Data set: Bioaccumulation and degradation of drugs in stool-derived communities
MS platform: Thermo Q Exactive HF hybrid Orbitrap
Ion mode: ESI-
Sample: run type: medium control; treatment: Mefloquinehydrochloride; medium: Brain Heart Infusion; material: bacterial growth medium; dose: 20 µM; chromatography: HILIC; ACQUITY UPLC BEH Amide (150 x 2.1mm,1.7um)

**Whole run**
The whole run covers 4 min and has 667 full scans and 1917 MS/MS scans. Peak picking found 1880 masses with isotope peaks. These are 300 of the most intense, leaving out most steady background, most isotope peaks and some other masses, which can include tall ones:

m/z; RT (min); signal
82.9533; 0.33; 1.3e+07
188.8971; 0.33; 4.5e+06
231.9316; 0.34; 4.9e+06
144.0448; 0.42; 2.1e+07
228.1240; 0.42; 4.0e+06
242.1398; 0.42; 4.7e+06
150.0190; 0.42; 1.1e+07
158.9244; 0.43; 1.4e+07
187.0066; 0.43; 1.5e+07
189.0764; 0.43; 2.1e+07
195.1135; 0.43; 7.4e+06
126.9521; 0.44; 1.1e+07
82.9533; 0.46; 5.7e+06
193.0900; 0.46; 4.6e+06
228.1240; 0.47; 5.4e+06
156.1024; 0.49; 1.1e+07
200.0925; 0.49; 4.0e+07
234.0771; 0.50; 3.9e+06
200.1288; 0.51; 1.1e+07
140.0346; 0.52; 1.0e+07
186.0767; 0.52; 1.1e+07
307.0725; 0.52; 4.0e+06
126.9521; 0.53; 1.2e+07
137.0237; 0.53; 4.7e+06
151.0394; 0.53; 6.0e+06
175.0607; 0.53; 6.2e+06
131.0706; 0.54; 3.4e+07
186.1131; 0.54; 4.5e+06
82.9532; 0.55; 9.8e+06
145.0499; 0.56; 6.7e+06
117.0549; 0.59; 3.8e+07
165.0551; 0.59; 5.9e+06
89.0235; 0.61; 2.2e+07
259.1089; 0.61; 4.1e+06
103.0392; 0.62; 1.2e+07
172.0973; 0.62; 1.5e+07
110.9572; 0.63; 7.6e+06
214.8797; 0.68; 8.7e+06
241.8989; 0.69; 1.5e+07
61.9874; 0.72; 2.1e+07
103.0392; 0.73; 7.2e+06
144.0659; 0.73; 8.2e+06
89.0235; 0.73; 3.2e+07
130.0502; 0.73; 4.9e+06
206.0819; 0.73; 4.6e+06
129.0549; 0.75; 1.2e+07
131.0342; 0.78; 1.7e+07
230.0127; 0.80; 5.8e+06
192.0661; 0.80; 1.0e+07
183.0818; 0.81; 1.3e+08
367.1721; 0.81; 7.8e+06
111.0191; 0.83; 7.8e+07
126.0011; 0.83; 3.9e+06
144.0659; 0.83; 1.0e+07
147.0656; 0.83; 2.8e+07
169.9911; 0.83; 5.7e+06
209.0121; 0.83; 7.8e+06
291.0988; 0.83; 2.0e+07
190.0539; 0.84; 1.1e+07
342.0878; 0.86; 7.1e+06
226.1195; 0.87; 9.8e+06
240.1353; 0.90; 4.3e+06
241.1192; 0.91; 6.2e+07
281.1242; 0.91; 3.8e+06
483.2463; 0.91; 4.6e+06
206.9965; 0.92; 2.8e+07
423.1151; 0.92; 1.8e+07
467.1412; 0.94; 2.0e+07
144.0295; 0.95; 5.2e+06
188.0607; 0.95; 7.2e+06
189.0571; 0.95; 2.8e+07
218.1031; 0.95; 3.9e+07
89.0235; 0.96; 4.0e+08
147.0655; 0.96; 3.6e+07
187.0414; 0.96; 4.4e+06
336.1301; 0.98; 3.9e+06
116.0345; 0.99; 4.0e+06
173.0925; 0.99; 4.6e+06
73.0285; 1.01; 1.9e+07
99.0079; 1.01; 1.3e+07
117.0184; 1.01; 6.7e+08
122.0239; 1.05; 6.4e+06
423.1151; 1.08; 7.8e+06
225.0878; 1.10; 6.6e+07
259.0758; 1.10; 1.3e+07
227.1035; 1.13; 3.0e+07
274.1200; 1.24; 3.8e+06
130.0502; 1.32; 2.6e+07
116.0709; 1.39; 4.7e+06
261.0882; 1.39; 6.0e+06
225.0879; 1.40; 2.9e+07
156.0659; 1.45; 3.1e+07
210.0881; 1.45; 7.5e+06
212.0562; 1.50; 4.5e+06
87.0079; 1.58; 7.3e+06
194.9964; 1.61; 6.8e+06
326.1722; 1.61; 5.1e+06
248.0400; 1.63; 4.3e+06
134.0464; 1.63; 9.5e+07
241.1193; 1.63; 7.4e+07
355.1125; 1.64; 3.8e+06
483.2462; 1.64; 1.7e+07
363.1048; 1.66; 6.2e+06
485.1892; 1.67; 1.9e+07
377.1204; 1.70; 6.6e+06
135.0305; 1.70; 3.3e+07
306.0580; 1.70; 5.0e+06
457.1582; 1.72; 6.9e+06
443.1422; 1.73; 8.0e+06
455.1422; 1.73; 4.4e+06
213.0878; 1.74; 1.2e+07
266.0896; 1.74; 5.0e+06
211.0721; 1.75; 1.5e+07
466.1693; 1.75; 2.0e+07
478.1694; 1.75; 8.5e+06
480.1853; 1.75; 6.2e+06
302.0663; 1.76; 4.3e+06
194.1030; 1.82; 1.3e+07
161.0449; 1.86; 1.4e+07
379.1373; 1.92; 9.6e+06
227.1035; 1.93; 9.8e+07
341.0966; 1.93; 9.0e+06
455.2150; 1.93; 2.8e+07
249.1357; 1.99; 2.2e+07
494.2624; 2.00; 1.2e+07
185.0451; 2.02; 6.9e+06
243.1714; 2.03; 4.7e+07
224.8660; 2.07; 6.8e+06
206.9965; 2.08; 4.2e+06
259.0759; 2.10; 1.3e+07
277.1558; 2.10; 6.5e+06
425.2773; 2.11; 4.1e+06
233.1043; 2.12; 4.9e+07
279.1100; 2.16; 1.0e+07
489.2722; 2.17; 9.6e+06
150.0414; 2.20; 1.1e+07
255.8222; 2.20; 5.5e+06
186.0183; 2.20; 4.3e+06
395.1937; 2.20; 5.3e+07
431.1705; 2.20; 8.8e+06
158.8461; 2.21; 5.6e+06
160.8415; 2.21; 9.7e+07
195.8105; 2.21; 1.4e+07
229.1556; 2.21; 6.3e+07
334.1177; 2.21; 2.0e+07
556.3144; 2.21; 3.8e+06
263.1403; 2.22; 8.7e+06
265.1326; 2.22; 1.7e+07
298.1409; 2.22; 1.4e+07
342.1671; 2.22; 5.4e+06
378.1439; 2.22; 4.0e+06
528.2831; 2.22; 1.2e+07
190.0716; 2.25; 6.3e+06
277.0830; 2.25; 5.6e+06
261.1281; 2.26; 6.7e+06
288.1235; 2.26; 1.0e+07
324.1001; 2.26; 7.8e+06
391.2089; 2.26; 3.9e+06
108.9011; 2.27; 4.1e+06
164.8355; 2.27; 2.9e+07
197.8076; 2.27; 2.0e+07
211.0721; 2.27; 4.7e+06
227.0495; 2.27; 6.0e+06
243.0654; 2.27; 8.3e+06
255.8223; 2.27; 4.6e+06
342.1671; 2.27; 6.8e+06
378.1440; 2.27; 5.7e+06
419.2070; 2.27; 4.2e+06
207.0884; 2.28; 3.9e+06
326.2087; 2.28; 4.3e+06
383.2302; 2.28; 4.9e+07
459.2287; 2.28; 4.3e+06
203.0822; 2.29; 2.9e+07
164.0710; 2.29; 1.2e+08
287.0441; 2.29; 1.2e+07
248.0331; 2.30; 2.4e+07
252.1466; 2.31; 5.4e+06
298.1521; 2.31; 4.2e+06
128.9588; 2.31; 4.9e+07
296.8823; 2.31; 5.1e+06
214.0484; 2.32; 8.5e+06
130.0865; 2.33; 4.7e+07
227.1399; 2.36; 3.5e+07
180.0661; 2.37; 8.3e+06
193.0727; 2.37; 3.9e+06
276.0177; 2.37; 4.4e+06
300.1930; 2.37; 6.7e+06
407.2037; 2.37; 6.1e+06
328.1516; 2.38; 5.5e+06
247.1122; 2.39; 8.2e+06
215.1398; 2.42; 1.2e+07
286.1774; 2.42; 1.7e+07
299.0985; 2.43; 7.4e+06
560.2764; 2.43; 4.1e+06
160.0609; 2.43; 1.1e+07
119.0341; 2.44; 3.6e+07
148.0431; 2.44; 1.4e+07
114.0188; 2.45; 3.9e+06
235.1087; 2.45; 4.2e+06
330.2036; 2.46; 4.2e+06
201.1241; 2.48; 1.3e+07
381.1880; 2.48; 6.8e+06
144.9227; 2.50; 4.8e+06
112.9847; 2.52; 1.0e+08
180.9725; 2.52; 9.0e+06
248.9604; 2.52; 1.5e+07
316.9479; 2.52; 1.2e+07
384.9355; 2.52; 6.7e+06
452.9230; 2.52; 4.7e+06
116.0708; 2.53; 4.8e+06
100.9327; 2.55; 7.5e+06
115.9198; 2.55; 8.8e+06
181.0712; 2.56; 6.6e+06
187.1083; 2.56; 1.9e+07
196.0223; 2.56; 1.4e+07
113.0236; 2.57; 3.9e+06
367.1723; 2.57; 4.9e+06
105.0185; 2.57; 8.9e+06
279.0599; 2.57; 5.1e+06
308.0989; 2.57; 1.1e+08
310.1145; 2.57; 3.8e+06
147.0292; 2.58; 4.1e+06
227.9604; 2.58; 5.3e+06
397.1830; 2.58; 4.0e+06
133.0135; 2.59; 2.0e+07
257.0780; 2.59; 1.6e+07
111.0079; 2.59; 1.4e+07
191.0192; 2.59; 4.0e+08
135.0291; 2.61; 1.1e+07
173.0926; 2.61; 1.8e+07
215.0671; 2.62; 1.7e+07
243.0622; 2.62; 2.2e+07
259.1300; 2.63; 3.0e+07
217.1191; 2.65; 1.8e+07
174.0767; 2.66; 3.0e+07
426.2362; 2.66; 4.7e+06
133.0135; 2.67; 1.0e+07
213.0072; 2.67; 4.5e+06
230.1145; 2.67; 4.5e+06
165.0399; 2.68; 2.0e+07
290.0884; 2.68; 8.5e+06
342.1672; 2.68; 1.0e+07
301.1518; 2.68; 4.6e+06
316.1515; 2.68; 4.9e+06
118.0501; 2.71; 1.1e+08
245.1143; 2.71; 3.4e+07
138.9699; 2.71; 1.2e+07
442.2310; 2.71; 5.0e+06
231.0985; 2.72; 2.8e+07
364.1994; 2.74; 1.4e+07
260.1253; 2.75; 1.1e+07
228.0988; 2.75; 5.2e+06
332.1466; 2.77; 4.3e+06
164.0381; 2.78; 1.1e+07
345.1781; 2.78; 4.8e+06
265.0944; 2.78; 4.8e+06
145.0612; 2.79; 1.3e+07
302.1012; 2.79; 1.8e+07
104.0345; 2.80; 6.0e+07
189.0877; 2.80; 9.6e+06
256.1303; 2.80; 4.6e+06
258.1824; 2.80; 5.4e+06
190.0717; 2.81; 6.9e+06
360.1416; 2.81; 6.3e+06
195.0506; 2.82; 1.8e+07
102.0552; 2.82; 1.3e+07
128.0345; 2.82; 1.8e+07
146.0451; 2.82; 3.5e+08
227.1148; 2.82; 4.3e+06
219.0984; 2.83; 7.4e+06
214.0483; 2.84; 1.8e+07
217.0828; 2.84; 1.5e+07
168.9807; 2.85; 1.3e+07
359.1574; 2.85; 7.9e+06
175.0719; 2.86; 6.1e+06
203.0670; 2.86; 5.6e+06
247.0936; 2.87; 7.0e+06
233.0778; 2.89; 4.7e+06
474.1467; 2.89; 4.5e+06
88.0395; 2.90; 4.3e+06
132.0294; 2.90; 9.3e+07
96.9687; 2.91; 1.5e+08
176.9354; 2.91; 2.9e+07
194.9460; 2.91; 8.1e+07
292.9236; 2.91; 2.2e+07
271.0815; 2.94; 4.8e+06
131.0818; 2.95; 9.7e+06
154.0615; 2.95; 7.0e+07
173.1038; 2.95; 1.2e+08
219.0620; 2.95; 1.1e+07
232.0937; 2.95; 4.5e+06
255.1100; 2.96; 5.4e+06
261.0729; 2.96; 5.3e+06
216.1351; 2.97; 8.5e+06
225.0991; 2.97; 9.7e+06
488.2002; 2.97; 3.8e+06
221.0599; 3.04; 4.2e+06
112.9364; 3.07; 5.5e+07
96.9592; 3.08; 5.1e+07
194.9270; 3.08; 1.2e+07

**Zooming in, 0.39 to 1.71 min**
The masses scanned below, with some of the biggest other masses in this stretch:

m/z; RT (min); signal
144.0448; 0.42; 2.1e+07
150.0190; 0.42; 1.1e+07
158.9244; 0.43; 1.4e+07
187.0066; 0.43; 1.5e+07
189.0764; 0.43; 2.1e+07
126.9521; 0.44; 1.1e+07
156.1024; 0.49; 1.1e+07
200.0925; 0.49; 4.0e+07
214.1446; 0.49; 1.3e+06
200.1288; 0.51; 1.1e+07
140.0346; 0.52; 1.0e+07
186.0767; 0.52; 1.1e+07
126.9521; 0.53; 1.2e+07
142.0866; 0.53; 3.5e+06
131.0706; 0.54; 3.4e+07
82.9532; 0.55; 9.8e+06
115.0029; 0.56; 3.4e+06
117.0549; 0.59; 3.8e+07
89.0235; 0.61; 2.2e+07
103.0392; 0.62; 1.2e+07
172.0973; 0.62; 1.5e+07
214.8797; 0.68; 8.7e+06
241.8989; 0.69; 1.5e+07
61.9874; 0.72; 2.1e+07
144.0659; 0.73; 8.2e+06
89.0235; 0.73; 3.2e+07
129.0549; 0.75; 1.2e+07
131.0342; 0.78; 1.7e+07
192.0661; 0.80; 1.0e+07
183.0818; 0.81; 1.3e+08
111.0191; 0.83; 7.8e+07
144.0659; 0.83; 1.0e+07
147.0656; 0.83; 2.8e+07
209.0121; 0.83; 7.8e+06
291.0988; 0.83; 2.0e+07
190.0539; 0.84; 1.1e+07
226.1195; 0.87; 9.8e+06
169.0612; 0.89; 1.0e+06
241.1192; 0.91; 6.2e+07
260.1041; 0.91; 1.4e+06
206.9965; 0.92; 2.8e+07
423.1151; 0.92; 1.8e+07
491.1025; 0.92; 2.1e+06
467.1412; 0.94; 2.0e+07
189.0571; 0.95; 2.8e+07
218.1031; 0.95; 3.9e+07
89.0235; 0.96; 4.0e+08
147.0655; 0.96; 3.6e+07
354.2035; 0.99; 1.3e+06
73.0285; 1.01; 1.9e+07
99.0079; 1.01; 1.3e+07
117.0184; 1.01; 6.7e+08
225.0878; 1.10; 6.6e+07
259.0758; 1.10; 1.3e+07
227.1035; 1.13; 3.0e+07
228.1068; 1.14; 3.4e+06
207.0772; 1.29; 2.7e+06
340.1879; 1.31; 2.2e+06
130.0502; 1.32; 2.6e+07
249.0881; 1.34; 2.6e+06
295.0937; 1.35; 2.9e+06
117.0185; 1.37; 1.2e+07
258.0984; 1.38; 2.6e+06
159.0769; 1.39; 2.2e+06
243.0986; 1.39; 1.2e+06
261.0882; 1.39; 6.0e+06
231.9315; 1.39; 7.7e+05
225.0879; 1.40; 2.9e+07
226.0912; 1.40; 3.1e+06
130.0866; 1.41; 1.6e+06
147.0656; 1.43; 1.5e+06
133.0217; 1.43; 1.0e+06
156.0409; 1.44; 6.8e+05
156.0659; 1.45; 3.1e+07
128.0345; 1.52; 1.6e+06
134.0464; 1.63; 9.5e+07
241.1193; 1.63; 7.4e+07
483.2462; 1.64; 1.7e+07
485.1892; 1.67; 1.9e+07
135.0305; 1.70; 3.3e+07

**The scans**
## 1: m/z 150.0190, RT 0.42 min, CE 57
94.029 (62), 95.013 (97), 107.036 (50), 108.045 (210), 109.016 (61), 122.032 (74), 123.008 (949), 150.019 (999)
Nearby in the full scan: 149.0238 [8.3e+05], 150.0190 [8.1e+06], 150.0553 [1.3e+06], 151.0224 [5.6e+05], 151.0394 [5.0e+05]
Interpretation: Ion formula probably C7H4NO3-.
Possible structures for C7H5NO3 [M-H]- (probability): N-(3,6-dioxocyclohexa-1,4-dien-1-yl)formamide, O=CNC1=CC(=O)C=CC1=O (0.07); 1,3-benzoxazole-4,7-diol, Oc1ccc(O)c2ocnc12 (0.06); O=CNC1=CC(=O)C(=O)C=C1 (in silico) (0.05); 1,3-benzoxazole-6,7-diol, Oc1ccc2ncoc2c1O (0.03); something else (0.79)
Annotated peaks: 94.029 C5H4NO- (loss of C2O2); 95.013 C5H3O2- (loss of C2HNO); 150.019 C7H4NO3- precursor

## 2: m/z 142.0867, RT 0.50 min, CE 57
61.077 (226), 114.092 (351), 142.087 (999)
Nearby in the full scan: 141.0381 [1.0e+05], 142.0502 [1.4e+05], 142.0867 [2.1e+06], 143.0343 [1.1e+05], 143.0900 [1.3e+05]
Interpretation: Ion formula C7H12NO2-; adduct and structure open. Possibly formed in the source.
Annotated peaks: 114.092 C6H12NO- (loss of CO); 142.087 C7H12NO2- precursor

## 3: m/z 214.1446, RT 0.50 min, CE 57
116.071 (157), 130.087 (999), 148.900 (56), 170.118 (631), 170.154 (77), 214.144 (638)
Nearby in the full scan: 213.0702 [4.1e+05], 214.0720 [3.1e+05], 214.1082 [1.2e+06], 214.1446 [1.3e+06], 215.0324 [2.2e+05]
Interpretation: Likely formula C11H21NO3 ([M-H]-, ion C11H20NO3-). Class: Carboxylic acids and derivatives.
Annotated peaks: 116.071 C5H10NO2- (loss of C6H10O); 130.087 C6H12NO2- (loss of C5H8O); 170.118 C9H16NO2- (loss of C2H4O); 170.154 C10H20NO- (loss of CO2); 214.144 C11H20NO3- precursor

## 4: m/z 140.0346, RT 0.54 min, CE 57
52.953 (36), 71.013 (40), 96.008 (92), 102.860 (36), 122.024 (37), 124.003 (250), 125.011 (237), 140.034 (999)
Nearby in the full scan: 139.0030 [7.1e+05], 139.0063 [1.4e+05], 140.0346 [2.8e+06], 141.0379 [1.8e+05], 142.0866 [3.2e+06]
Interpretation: Likely formula C6H7NO3 ([M-H]-, ion C6H6NO3-).
Annotated peaks: 71.013 C3H3O2- (loss of C3H3NO); 96.008 C4H2NO2- (loss of C2H4O); 122.024 C6H4NO2- (loss of H2O); 140.034 C6H6NO3- precursor

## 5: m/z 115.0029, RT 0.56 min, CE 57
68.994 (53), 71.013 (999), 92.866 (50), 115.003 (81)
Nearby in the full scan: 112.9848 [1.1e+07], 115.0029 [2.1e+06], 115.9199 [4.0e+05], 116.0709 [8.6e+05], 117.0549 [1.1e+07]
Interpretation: Ion formula C4H3O4-; adduct and structure open.
Annotated peaks: 71.013 C3H3O2- (loss of CO2); 115.003 C4H3O4- precursor

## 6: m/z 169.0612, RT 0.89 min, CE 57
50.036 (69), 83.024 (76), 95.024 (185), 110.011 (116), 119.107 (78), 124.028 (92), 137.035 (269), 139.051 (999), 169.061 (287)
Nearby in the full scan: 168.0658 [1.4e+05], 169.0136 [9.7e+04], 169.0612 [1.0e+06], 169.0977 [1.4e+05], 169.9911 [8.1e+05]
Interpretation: Ion formula probably C7H9N2O3-.
Annotated peaks: 83.024 C3H3N2O- (loss of C4H6O2); 95.024 C4H3N2O- (loss of C3H6O2); 137.035 C6H5N2O2- (loss of CH4O); 139.051 C6H7N2O2- (loss of CH2O); 169.061 C7H9N2O3- precursor

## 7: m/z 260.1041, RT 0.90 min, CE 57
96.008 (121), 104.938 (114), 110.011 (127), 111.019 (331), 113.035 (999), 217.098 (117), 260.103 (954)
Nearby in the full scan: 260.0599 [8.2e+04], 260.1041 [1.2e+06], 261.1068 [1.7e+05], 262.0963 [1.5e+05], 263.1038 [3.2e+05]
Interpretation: Ion formula probably C13H14N3O3-.
Annotated peaks: 96.008 C4H2NO2- (loss of C9H12N2O); 111.019 C4H3N2O2- (loss of C9H11NO); 113.035 C4H5N2O2- (loss of C9H9NO); 217.098 C12H13N2O2- (loss of HNCO); 260.103 C13H14N3O3- precursor

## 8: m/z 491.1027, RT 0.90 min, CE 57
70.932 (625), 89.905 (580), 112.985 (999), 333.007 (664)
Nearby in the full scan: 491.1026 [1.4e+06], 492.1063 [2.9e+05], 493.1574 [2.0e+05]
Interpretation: Reads as inorganic or metal-containing ion.

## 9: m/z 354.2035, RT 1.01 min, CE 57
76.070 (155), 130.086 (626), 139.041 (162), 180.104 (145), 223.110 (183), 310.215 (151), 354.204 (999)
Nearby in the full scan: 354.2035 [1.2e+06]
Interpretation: Likely formula C17H29N3O5 ([M-H]-, ion C17H28N3O5-).
Possible structures for C17H29N3O5 [M-H]- (probability): CC(C)CC(NC(=O)C(CC(C)C)NC(=O)C1CCC(=O)N1)C(=O)O (in silico) (0.04); CCC(C)C(NC(=O)C(CC(C)C)NC(=O)C1CCC(=O)N1)C(=O)O (in silico) (0.04); CCC(C)C(NC(=O)C1CCC(=O)N1)C(=O)NC(CC(C)C)C(=O)O (in silico) (0.03); CCC(C)C(NC(=O)C(NC(=O)C1CCC(=O)N1)C(C)CC)C(=O)O (in silico) (0.03); something else (0.86)
Annotated peaks: 130.086 C6H12NO2-; 354.204 C17H28N3O5- precursor

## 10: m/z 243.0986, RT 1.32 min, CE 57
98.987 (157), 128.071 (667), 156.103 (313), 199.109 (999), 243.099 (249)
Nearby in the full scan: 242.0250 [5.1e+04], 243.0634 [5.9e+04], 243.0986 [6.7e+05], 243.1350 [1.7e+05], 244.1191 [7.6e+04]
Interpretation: Ion formula probably C10H15N2O5-. Class: Carboxylic acids and derivatives.
Annotated peaks: 128.071 C6H10NO2- (loss of C4H5NO3); 156.103 C8H14NO2- (loss of C2HNO3); 199.109 C9H15N2O3- (loss of CO2); 243.099 C10H15N2O5- precursor

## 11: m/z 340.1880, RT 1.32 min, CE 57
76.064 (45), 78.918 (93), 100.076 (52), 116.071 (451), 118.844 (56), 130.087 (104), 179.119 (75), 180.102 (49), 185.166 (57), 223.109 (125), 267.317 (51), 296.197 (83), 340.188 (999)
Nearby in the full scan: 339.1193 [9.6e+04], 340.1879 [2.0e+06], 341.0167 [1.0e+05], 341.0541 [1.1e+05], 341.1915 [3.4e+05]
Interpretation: Ion formula C16H26N3O5-; adduct and structure open. This scan alone may not settle the call.
Annotated peaks: 100.076 C5H10NO-; 116.071 C5H10NO2-; 130.087 C6H12NO2-; 179.119 C10H15N2O- (loss of C6H11NO4); 180.102 C10H14NO2- (loss of C6H12N2O3); 185.166 C10H21N2O- (loss of C6H5NO4); 223.109 C11H15N2O3- (loss of C5H11NO2); 296.197 C15H26N3O3- (loss of CO2); 340.188 C16H26N3O5- precursor

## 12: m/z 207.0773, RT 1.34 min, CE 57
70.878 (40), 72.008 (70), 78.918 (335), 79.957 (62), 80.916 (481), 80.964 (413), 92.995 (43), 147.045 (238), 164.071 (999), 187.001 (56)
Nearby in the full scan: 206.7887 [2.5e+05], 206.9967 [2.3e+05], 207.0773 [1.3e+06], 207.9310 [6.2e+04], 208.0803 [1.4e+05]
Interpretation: Likely N-carbamoylphenylalanine, NC(=O)NC(Cc1ccccc1)C(=O)O (C10H12N2O3, [M-H]-). Class: Carboxylic acids and derivatives.
Possible structures for C10H12N2O3 [M-H]- (probability): N-carbamoylphenylalanine, NC(=O)NC(Cc1ccccc1)C(=O)O (0.77); something else (0.23)
Annotated peaks: 72.008 C2H2NO2- (loss of C8H9NO); 147.045 C9H7O2- from *C(Cc1ccccc1)C(=O)O; 164.071 C9H10NO2- (loss of HNCO)

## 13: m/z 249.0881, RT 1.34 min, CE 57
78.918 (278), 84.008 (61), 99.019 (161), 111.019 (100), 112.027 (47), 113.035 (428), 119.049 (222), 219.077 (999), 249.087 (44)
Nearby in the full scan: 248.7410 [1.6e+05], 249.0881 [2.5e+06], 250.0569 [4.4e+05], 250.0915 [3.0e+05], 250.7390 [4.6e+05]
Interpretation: Ion formula C12H13N2O4-; adduct and structure open. Class: Carboxylic acids and derivatives.
Annotated peaks: 84.008 C3H2NO2- (loss of C9H11NO2); 99.019 C3H3N2O2- (loss of C9H10O2); 111.019 C4H3N2O2- (loss of C8H10O2); 113.035 C4H5N2O2- (loss of C8H8O2); 119.049 C8H7O- (loss of C4H6N2O3); 219.077 C11H11N2O3- (loss of CH2O); 249.087 C12H13N2O4- precursor

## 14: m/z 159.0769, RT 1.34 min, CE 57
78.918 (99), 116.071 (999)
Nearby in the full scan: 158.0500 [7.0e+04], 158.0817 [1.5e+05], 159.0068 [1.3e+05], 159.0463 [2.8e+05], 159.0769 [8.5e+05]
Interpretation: [M-H]- of C6H12N2O3; best candidate, uncertain: N-carbamoyl-valine, CC(C)C(NC(N)=O)C(=O)O.
Possible structures for C6H12N2O3 [M-H]- (probability): N-carbamoyl-valine, CC(C)C(NC(N)=O)C(=O)O (0.62); something else (0.38)
Annotated peaks: 116.071 C5H10NO2- (loss of HNCO)

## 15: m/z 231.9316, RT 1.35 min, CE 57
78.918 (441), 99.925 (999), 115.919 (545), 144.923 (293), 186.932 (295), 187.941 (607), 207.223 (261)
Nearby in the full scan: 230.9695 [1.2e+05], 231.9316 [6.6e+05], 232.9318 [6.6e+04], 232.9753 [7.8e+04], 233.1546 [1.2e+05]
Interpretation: Reads as inorganic or metal-containing ion.

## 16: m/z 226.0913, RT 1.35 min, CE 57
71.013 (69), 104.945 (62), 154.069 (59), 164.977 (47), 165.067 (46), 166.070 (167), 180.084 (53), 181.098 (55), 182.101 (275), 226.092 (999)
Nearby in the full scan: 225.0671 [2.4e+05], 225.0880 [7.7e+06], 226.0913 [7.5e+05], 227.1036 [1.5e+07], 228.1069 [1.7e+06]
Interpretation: Ion formula probably C10H13N2O4-. What was isolated is the M+1 isotope of that ion.

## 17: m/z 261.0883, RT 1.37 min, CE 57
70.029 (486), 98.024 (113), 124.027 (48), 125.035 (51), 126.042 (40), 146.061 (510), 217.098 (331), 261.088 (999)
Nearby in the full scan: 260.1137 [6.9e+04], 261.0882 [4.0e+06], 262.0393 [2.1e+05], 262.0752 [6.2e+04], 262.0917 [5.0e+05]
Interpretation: Tentatively O=C(O)CC1NC(=O)C(Cc2ccccc2)NC1=O or a related isomer (C13H14N2O4, [M-H]-). Class: Carboxylic acids and derivatives.
Annotated peaks: 70.029 C3H4NO- (loss of C10H9NO3); 98.024 C4H4NO2- (loss of C9H9NO2); 125.035 C5H5N2O2- (loss of C8H8O2); 146.061 C9H8NO- (loss of C4H5NO3); 217.098 C12H13N2O2- (loss of CO2); 261.088 C13H13N2O4- precursor

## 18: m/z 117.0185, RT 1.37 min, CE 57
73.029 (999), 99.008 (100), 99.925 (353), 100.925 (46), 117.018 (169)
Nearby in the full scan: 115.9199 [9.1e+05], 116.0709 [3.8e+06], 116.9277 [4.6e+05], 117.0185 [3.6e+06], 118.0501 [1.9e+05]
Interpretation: Likely Succinic acid, O=C(O)CCC(=O)O (C4H6O4, [M-H]-).
Possible structures for C4H6O4 [M-H]- (probability): Succinic acid, O=C(O)CCC(=O)O (0.75); something else (0.25)
Annotated peaks: 73.029 C3H5O2- (loss of CO2); 99.008 C4H3O3- (loss of H2O); 117.018 C4H5O4- precursor

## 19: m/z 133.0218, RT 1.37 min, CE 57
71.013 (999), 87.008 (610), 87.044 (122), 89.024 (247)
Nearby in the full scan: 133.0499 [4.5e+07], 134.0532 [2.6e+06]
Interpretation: Unassigned. The spectrum may be mixed.

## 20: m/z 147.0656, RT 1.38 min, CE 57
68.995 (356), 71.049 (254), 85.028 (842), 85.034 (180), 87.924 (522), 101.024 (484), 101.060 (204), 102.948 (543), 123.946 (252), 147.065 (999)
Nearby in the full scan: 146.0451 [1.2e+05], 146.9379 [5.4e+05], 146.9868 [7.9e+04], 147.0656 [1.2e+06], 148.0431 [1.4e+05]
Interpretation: Ion formula probably C6H11O4-.

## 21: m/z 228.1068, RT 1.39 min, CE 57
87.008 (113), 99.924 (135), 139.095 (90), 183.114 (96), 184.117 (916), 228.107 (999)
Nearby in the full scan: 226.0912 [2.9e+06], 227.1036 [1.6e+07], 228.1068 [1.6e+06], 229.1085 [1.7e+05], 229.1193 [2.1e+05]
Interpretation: Ion formula C10H15N2O4-; adduct and structure open. What was isolated is the M+1 isotope of that ion.

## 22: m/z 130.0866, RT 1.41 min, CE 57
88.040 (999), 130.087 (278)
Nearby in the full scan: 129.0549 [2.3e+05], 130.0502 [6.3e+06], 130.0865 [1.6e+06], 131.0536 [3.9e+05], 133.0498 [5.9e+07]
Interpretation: Likely formula C6H13NO2 ([M-H]-, ion C6H12NO2-). This scan alone may not settle the call. The spectrum may be mixed.
Annotated peaks: 88.040 C3H6NO2- (loss of C3H6); 130.087 C6H12NO2- precursor

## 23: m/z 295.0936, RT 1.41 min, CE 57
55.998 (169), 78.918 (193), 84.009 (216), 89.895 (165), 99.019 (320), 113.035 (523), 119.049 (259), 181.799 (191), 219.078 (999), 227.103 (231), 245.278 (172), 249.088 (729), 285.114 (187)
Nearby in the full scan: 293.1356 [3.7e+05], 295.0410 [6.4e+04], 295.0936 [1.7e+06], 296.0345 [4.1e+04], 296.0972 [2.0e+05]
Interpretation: Ion formula probably C13H15N2O6-.
Annotated peaks: 84.009 C3H2NO2-; 99.019 C3H3N2O2- (loss of C10H12O4); 113.035 C4H5N2O2- (loss of C9H10O4); 119.049 C8H7O- (loss of C5H8N2O5); 219.078 C11H11N2O3- (loss of C2H4O3); 249.088 C12H13N2O4- (loss of CH2O2)

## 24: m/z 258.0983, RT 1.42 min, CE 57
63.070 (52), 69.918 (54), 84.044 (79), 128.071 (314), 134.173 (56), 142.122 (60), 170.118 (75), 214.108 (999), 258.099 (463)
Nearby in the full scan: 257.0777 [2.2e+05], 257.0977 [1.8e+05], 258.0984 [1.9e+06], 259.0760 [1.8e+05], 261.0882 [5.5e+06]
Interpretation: Ion formula probably C11H16NO6-.
Possible structures for C11H17NO6 [M-H]- (probability): 2-(oxane-2-carbonylamino)pentanedioic acid, O=C(O)CCC(NC(=O)C1CCCCO1)C(=O)O (0.05); O=C(O)CCC(C(=O)O)N1CCCCC1C(=O)O (in silico) (0.04); 2-[(2-methyloxolane-2-carbonyl)amino]pentanedioic acid, CC1(C(=O)NC(CCC(=O)O)C(=O)O)CCCO1 (0.04); something else (0.87)
Annotated peaks: 84.044 C4H6NO- (loss of C7H10O5); 128.071 C6H10NO2- (loss of C5H6O4); 142.122 C8H16NO- (loss of C3O5); 170.118 C9H16NO2- (loss of C2O4); 214.108 C10H16NO4- (loss of CO2); 258.099 C11H16NO6- precursor

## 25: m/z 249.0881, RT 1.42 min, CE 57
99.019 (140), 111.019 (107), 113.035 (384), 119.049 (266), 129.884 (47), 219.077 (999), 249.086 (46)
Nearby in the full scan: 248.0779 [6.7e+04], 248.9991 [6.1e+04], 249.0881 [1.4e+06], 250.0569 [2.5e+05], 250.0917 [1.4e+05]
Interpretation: Elutes with scan 23, which has this ion among its fragments, so it may be a piece formed before the scan. Going by this scan only: Likely Cyclo-(D-seryl-tyrosyl), O=C1NC(Cc2ccc(O)cc2)C(=O)NC1CO or a close isomer (C12H14N2O4, [M-H]-). Class: Carboxylic acids and derivatives.
Annotated peaks: 99.019 C3H3N2O2- (loss of C9H10O2); 111.019 C4H3N2O2- (loss of C8H10O2); 113.035 C4H5N2O2- (loss of C8H8O2); 119.049 C8H7O- (loss of C4H6N2O3); 219.077 C11H11N2O3- (loss of CH2O); 249.086 C12H13N2O4- precursor

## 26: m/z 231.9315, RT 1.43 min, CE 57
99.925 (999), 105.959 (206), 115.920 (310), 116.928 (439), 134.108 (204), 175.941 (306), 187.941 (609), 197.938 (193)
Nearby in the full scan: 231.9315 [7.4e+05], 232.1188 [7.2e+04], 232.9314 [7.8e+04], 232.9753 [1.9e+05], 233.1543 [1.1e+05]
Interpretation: Reads as inorganic or metal-containing ion.

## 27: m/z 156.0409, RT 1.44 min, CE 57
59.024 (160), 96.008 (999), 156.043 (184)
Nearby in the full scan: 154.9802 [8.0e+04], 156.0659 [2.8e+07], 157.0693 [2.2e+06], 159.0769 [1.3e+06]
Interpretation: Likely formula C5H7N3O3 ([M-H]-, ion C5H6N3O3-).
Annotated peaks: 96.008 C4H2NO2- (loss of CH4N2O)

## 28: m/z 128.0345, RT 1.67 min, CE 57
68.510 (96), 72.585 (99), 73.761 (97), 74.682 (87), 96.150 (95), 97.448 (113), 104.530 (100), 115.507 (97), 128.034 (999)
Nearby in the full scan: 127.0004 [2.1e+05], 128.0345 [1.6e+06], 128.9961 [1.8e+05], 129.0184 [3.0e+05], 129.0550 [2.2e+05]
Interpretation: Ion formula probably C5H6NO3-. This scan alone may not settle the call.

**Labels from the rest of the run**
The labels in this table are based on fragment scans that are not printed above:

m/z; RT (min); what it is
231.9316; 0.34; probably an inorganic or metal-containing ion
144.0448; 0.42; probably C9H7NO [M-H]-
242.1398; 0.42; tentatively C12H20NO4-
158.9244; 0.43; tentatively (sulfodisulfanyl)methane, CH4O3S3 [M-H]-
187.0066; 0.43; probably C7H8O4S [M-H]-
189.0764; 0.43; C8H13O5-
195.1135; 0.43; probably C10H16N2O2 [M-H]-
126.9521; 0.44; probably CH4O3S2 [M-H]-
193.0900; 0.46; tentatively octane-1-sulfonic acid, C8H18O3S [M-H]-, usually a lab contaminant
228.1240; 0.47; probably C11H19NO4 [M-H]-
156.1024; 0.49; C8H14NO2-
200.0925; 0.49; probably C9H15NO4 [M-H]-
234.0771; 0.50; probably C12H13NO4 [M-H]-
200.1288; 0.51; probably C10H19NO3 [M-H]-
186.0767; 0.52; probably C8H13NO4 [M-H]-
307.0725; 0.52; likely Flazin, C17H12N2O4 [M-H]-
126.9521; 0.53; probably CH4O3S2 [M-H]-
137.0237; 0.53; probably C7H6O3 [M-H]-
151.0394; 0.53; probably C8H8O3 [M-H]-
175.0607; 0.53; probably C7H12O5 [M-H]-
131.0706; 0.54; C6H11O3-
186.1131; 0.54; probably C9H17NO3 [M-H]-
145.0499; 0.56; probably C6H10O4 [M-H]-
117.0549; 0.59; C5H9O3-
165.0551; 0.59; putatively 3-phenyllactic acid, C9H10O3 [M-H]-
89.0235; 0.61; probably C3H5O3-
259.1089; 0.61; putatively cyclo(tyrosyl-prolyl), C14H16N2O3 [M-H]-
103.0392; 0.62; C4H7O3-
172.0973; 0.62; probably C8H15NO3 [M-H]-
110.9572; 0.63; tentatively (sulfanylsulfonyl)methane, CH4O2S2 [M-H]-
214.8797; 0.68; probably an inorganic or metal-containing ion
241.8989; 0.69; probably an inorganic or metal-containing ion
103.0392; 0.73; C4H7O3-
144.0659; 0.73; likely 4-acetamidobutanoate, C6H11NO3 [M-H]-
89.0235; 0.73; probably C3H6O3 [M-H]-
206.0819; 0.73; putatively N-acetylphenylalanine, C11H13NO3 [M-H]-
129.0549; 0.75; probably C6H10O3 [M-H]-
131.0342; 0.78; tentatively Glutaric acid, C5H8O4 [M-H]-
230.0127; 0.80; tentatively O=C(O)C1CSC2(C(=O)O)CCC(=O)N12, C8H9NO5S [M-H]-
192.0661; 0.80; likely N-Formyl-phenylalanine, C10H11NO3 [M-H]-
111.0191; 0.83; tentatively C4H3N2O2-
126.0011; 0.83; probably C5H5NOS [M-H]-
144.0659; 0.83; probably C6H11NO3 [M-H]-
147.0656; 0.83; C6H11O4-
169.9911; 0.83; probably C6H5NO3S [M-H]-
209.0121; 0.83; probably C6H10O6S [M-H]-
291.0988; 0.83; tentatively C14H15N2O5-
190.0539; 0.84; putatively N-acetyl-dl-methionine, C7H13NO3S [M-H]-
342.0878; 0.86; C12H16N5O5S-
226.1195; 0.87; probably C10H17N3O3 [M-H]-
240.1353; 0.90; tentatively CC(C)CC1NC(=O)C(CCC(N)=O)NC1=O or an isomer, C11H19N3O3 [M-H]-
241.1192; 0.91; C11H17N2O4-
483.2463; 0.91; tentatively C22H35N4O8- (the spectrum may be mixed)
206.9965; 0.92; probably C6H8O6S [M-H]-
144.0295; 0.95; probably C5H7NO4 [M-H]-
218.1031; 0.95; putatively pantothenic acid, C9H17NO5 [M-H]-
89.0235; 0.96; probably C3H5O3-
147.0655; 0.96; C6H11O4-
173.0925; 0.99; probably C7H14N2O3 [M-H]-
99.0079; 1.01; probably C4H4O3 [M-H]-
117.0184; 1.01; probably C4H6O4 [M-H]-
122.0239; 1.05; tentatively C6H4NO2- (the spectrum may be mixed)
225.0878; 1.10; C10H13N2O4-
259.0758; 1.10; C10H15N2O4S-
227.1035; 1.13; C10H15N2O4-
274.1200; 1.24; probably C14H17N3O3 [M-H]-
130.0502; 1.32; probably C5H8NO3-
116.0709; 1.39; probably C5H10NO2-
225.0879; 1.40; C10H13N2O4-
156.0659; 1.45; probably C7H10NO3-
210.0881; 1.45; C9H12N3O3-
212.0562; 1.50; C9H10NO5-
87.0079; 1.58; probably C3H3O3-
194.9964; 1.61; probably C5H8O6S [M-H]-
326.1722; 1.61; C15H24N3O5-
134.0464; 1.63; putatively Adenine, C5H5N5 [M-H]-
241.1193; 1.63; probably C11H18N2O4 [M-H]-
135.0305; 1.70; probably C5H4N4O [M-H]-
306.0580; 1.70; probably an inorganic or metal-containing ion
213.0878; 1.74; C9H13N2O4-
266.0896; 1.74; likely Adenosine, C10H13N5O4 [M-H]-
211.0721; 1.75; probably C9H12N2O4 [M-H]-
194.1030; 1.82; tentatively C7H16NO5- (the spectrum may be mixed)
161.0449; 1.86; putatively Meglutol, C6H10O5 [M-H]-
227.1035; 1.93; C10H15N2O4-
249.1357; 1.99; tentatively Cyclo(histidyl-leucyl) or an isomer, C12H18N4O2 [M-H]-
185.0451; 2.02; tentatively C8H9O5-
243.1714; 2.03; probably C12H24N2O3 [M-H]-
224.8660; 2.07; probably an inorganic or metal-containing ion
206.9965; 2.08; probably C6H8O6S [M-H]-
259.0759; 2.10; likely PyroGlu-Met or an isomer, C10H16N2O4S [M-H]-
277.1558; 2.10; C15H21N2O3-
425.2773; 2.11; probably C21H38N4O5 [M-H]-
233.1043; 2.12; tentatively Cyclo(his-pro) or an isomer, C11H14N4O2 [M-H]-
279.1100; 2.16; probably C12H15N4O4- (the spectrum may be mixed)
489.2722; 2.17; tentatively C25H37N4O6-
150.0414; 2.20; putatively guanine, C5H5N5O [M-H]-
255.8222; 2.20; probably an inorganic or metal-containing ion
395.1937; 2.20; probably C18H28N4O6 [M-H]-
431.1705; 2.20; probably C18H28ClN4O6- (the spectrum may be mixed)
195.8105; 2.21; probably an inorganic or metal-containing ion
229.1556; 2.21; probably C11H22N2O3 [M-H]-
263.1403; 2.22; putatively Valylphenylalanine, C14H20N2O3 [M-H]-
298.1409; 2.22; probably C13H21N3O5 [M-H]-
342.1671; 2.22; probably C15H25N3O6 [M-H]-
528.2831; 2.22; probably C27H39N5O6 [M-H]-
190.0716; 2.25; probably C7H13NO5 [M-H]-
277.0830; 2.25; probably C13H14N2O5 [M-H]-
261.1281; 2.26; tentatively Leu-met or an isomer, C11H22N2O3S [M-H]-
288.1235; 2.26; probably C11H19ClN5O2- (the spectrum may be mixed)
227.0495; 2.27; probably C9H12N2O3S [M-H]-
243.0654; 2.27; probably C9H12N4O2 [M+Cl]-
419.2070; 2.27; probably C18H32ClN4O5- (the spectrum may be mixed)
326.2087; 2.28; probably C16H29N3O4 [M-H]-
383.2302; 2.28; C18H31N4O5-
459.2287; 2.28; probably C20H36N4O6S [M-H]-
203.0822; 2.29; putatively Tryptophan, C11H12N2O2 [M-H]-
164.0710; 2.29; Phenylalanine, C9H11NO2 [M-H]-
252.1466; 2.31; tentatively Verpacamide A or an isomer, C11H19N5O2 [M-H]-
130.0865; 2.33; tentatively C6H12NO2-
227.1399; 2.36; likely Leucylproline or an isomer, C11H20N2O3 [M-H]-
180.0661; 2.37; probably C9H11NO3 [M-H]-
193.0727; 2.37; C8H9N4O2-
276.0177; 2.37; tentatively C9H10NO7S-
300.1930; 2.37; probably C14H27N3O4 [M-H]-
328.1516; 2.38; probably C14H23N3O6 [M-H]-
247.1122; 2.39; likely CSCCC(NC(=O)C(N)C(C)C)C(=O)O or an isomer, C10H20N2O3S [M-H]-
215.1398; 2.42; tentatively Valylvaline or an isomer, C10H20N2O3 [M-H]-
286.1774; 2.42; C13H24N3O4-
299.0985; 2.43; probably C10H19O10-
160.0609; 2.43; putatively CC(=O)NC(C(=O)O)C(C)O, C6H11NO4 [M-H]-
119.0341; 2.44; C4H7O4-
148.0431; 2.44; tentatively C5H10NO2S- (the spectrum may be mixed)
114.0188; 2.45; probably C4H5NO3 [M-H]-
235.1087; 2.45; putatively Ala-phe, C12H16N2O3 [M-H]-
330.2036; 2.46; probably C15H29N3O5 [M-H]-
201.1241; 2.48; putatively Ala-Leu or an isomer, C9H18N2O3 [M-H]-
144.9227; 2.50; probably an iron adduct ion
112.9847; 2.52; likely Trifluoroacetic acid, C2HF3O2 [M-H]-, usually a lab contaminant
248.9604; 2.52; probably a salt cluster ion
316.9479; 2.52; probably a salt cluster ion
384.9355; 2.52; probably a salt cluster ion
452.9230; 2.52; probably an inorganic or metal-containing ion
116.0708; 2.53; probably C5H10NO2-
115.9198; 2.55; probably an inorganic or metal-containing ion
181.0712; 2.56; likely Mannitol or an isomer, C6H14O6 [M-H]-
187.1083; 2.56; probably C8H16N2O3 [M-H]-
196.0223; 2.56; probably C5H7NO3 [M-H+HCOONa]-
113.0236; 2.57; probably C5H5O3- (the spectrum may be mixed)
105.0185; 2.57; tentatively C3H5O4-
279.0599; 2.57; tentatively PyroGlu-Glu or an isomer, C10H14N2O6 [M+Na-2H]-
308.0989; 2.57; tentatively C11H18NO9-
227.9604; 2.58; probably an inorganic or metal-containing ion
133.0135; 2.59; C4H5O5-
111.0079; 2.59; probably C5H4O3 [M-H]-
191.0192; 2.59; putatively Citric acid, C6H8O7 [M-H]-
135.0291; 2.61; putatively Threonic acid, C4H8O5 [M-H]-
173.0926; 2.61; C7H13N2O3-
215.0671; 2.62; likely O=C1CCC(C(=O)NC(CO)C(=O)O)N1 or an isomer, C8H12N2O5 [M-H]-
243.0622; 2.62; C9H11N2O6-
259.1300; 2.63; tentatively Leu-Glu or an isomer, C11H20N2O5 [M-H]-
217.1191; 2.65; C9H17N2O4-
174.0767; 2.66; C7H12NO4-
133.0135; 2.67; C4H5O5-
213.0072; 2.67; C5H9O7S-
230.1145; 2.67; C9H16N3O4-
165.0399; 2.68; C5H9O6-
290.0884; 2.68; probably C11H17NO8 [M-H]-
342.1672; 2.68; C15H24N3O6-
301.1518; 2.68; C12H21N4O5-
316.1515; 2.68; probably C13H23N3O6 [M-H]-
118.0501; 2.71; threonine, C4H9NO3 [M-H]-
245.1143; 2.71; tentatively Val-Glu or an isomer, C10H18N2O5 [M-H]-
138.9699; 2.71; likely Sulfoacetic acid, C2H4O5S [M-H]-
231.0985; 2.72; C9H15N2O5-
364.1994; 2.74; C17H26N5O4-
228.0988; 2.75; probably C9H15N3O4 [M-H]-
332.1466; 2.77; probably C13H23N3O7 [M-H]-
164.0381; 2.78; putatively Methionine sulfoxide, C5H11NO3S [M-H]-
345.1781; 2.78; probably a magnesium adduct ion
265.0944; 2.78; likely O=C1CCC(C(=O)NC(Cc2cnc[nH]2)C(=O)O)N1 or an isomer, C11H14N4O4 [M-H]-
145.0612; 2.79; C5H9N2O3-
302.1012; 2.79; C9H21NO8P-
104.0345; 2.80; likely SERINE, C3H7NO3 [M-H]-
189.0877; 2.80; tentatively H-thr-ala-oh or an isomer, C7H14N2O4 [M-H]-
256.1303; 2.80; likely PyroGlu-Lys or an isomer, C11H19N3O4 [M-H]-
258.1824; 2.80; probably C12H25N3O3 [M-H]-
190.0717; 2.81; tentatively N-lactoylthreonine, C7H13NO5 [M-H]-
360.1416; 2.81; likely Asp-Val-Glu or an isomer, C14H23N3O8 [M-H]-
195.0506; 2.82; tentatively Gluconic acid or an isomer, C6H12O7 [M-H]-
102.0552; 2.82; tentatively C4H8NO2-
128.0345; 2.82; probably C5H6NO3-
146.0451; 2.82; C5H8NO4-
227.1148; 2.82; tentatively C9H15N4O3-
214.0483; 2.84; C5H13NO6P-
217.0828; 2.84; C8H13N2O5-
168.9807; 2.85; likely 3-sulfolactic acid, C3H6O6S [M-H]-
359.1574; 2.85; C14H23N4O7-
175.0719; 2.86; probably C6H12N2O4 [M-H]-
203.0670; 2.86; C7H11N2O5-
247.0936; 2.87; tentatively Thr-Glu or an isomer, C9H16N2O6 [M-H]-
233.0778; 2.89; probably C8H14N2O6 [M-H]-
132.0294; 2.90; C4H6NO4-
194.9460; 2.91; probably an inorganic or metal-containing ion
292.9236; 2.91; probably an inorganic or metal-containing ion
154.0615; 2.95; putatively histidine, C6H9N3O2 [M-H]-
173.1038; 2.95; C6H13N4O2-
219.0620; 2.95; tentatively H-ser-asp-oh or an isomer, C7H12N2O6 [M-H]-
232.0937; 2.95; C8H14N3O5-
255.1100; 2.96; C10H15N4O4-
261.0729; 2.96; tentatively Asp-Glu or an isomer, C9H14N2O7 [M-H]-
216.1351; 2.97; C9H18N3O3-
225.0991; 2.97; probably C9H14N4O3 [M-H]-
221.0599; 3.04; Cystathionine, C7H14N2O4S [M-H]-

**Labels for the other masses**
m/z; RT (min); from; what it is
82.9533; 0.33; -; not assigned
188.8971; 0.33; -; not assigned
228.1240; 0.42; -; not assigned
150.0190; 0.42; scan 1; tentatively C7H4NO3-
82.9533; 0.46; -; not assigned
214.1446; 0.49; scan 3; probably C11H21NO3 [M-H]-
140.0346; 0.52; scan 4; probably C6H7NO3 [M-H]-
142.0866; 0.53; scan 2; probably C7H12NO2-
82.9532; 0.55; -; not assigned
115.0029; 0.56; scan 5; C4H3O4-
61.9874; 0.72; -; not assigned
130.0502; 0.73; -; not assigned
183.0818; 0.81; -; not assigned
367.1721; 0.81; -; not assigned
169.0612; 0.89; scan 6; tentatively C7H9N2O3-
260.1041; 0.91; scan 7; tentatively C13H14N3O3-
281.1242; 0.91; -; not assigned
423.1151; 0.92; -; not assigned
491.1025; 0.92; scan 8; probably an inorganic or metal-containing ion
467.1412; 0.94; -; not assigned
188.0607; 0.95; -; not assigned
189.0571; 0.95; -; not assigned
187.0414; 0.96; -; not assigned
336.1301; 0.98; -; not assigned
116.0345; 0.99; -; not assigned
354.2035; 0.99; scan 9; probably C17H29N3O5 [M-H]-
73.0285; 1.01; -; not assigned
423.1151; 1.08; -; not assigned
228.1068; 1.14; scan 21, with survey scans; probably an isotope peak of 227.1035
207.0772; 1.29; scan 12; likely N-carbamoylphenylalanine, C10H12N2O3 [M-H]-
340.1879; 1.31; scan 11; probably C16H26N3O5-
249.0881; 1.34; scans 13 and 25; likely Cyclo-(D-seryl-tyrosyl) or an isomer, C12H14N2O4 [M-H]-
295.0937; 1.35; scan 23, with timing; probably [M+HCOO]- of the molecule that gives 249.0881 (likely Cyclo-(D-seryl-tyrosyl) or an isomer)
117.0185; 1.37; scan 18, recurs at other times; likely Succinic acid, C4H6O4 [M-H]- (perhaps background, or a peak's tail)
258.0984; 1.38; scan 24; tentatively C11H16NO6-
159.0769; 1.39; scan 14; tentatively N-carbamoyl-valine, C6H12N2O3 [M-H]-
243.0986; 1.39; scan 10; tentatively C10H15N2O5-
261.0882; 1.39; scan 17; tentatively O=C(O)CC1NC(=O)C(Cc2ccccc2)NC1=O or an isomer, C13H14N2O4 [M-H]-
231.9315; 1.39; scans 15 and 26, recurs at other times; probably an inorganic or metal-containing ion (perhaps background, or a peak's tail)
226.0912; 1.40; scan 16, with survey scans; probably an isotope peak of 225.0879
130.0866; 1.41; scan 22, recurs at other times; probably C6H13NO2 [M-H]- (the spectrum may be mixed) (perhaps background, or a peak's tail)
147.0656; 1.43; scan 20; tentatively C6H11O4-
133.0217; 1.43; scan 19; not assigned
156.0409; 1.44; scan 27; probably C5H7N3O3 [M-H]-
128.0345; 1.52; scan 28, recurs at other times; tentatively C5H6NO3- (perhaps background, or a peak's tail)
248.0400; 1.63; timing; probably [M+CF3COO]- of the molecule that gives 134.0464 (putatively Adenine)
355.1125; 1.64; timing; probably [M+CF3COO]- of the molecule that gives 241.1193 (C11H18N2O4)
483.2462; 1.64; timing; probably [2M-H]- of the molecule that gives 241.1193 (C11H18N2O4)
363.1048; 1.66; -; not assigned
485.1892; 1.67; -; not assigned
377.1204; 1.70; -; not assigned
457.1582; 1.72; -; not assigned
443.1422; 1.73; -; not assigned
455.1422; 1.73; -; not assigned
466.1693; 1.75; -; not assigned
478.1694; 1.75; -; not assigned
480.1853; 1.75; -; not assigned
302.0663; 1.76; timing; probably [M+Cl]- of the molecule that gives 266.0896 (likely Adenosine)
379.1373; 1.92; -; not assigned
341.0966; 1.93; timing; probably [M+CF3COO]- of the molecule that gives 227.1035 (C10H16N2O4)
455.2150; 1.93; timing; probably [2M-H]- of the molecule that gives 227.1035 (C10H16N2O4)
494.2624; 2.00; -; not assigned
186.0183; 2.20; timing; probably [M+Cl]- of the molecule that gives 150.0414 (putatively guanine)
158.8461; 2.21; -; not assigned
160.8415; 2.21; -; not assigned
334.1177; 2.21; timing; probably [M+Cl]- of the molecule that gives 298.1409 (C13H21N3O5)
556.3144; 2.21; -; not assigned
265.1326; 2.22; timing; probably [M+Cl]- of the molecule that gives 229.1556 (C11H22N2O3)
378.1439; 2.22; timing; probably [M+Cl]- of the molecule that gives 342.1671 (C15H25N3O6)
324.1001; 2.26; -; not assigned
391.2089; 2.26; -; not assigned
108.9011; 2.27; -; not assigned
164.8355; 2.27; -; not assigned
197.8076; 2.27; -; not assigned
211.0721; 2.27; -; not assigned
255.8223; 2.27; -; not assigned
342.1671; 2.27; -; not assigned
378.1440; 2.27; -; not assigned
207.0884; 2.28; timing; probably [M-H]- of the molecule that gives 243.0654 (C9H12N4O2)
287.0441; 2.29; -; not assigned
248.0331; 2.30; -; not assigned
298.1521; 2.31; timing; probably [M+HCOO]- of the molecule that gives 252.1466 (tentatively Verpacamide A or an isomer)
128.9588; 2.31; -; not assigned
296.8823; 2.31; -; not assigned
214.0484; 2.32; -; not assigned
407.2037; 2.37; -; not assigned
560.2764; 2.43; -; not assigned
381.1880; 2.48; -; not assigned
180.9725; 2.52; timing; probably [M-H+HCOONa]- of the molecule that gives 112.9847 (likely Trifluoroacetic acid), usually a lab contaminant
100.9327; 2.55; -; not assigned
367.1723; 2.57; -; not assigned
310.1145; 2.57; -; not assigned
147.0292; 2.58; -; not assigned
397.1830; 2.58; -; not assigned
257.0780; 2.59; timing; probably [M-H]- of the molecule that gives 279.0599 (tentatively PyroGlu-Glu or an isomer)
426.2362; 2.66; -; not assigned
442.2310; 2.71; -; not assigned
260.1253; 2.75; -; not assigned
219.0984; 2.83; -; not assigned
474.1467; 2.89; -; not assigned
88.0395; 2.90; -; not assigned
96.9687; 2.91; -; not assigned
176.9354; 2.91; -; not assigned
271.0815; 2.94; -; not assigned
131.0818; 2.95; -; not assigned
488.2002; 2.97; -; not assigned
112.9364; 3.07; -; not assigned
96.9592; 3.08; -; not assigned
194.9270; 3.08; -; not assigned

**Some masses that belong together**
- At 1.34 min, 2 masses probably come from one molecule, likely Cyclo-(D-seryl-tyrosyl) or an isomer (C12H14N2O4): 249.0881 [M-H]- and 295.0937 [M+HCOO]-.
- At 1.63 min, 2 masses probably come from one molecule, putatively Adenine (C5H5N5): 134.0464 [M-H]- and 248.0400 [M+CF3COO]-.
- At 1.63 min, 3 masses probably come from one molecule, C11H18N2O4: 241.1193 [M-H]-, 355.1125 [M+CF3COO]- and 483.2462 [2M-H]-.
- At 1.74 min, 2 masses probably come from one molecule, likely Adenosine (C10H13N5O4): 266.0896 [M-H]- and 302.0663 [M+Cl]-.
- At 1.93 min, 3 masses probably come from one molecule, C10H16N2O4: 227.1035 [M-H]-, 341.0966 [M+CF3COO]- and 455.2150 [2M-H]-.
- At 2.20 min, 2 masses probably come from one molecule, putatively guanine (C5H5N5O): 150.0414 [M-H]- and 186.0183 [M+Cl]-.
- At 2.21 min, 2 masses probably come from one molecule, C11H22N2O3: 229.1556 [M-H]- and 265.1326 [M+Cl]-.
- At 2.22 min, 2 masses probably come from one molecule, C13H21N3O5: 298.1409 [M-H]- and 334.1177 [M+Cl]-.
- At 2.22 min, 2 masses probably come from one molecule, C15H25N3O6: 342.1671 [M-H]- and 378.1439 [M+Cl]-.
- At 2.27 min, 2 masses probably come from one molecule, C9H12N4O2: 243.0654 [M+Cl]- and 207.0884 [M-H]-.
- At 2.31 min, 2 masses probably come from one molecule, tentatively Verpacamide A or an isomer (C11H19N5O2): 252.1466 [M-H]- and 298.1521 [M+HCOO]-.
- At 2.52 min, 2 masses probably come from one molecule, likely Trifluoroacetic acid (C2HF3O2), usually a lab contaminant: 112.9847 [M-H]- and 180.9725 [M-H+HCOONa]-.
- At 2.57 min, 2 masses probably come from one molecule, tentatively PyroGlu-Glu or an isomer (C10H14N2O6): 279.0599 [M+Na-2H]- and 257.0780 [M-H]-.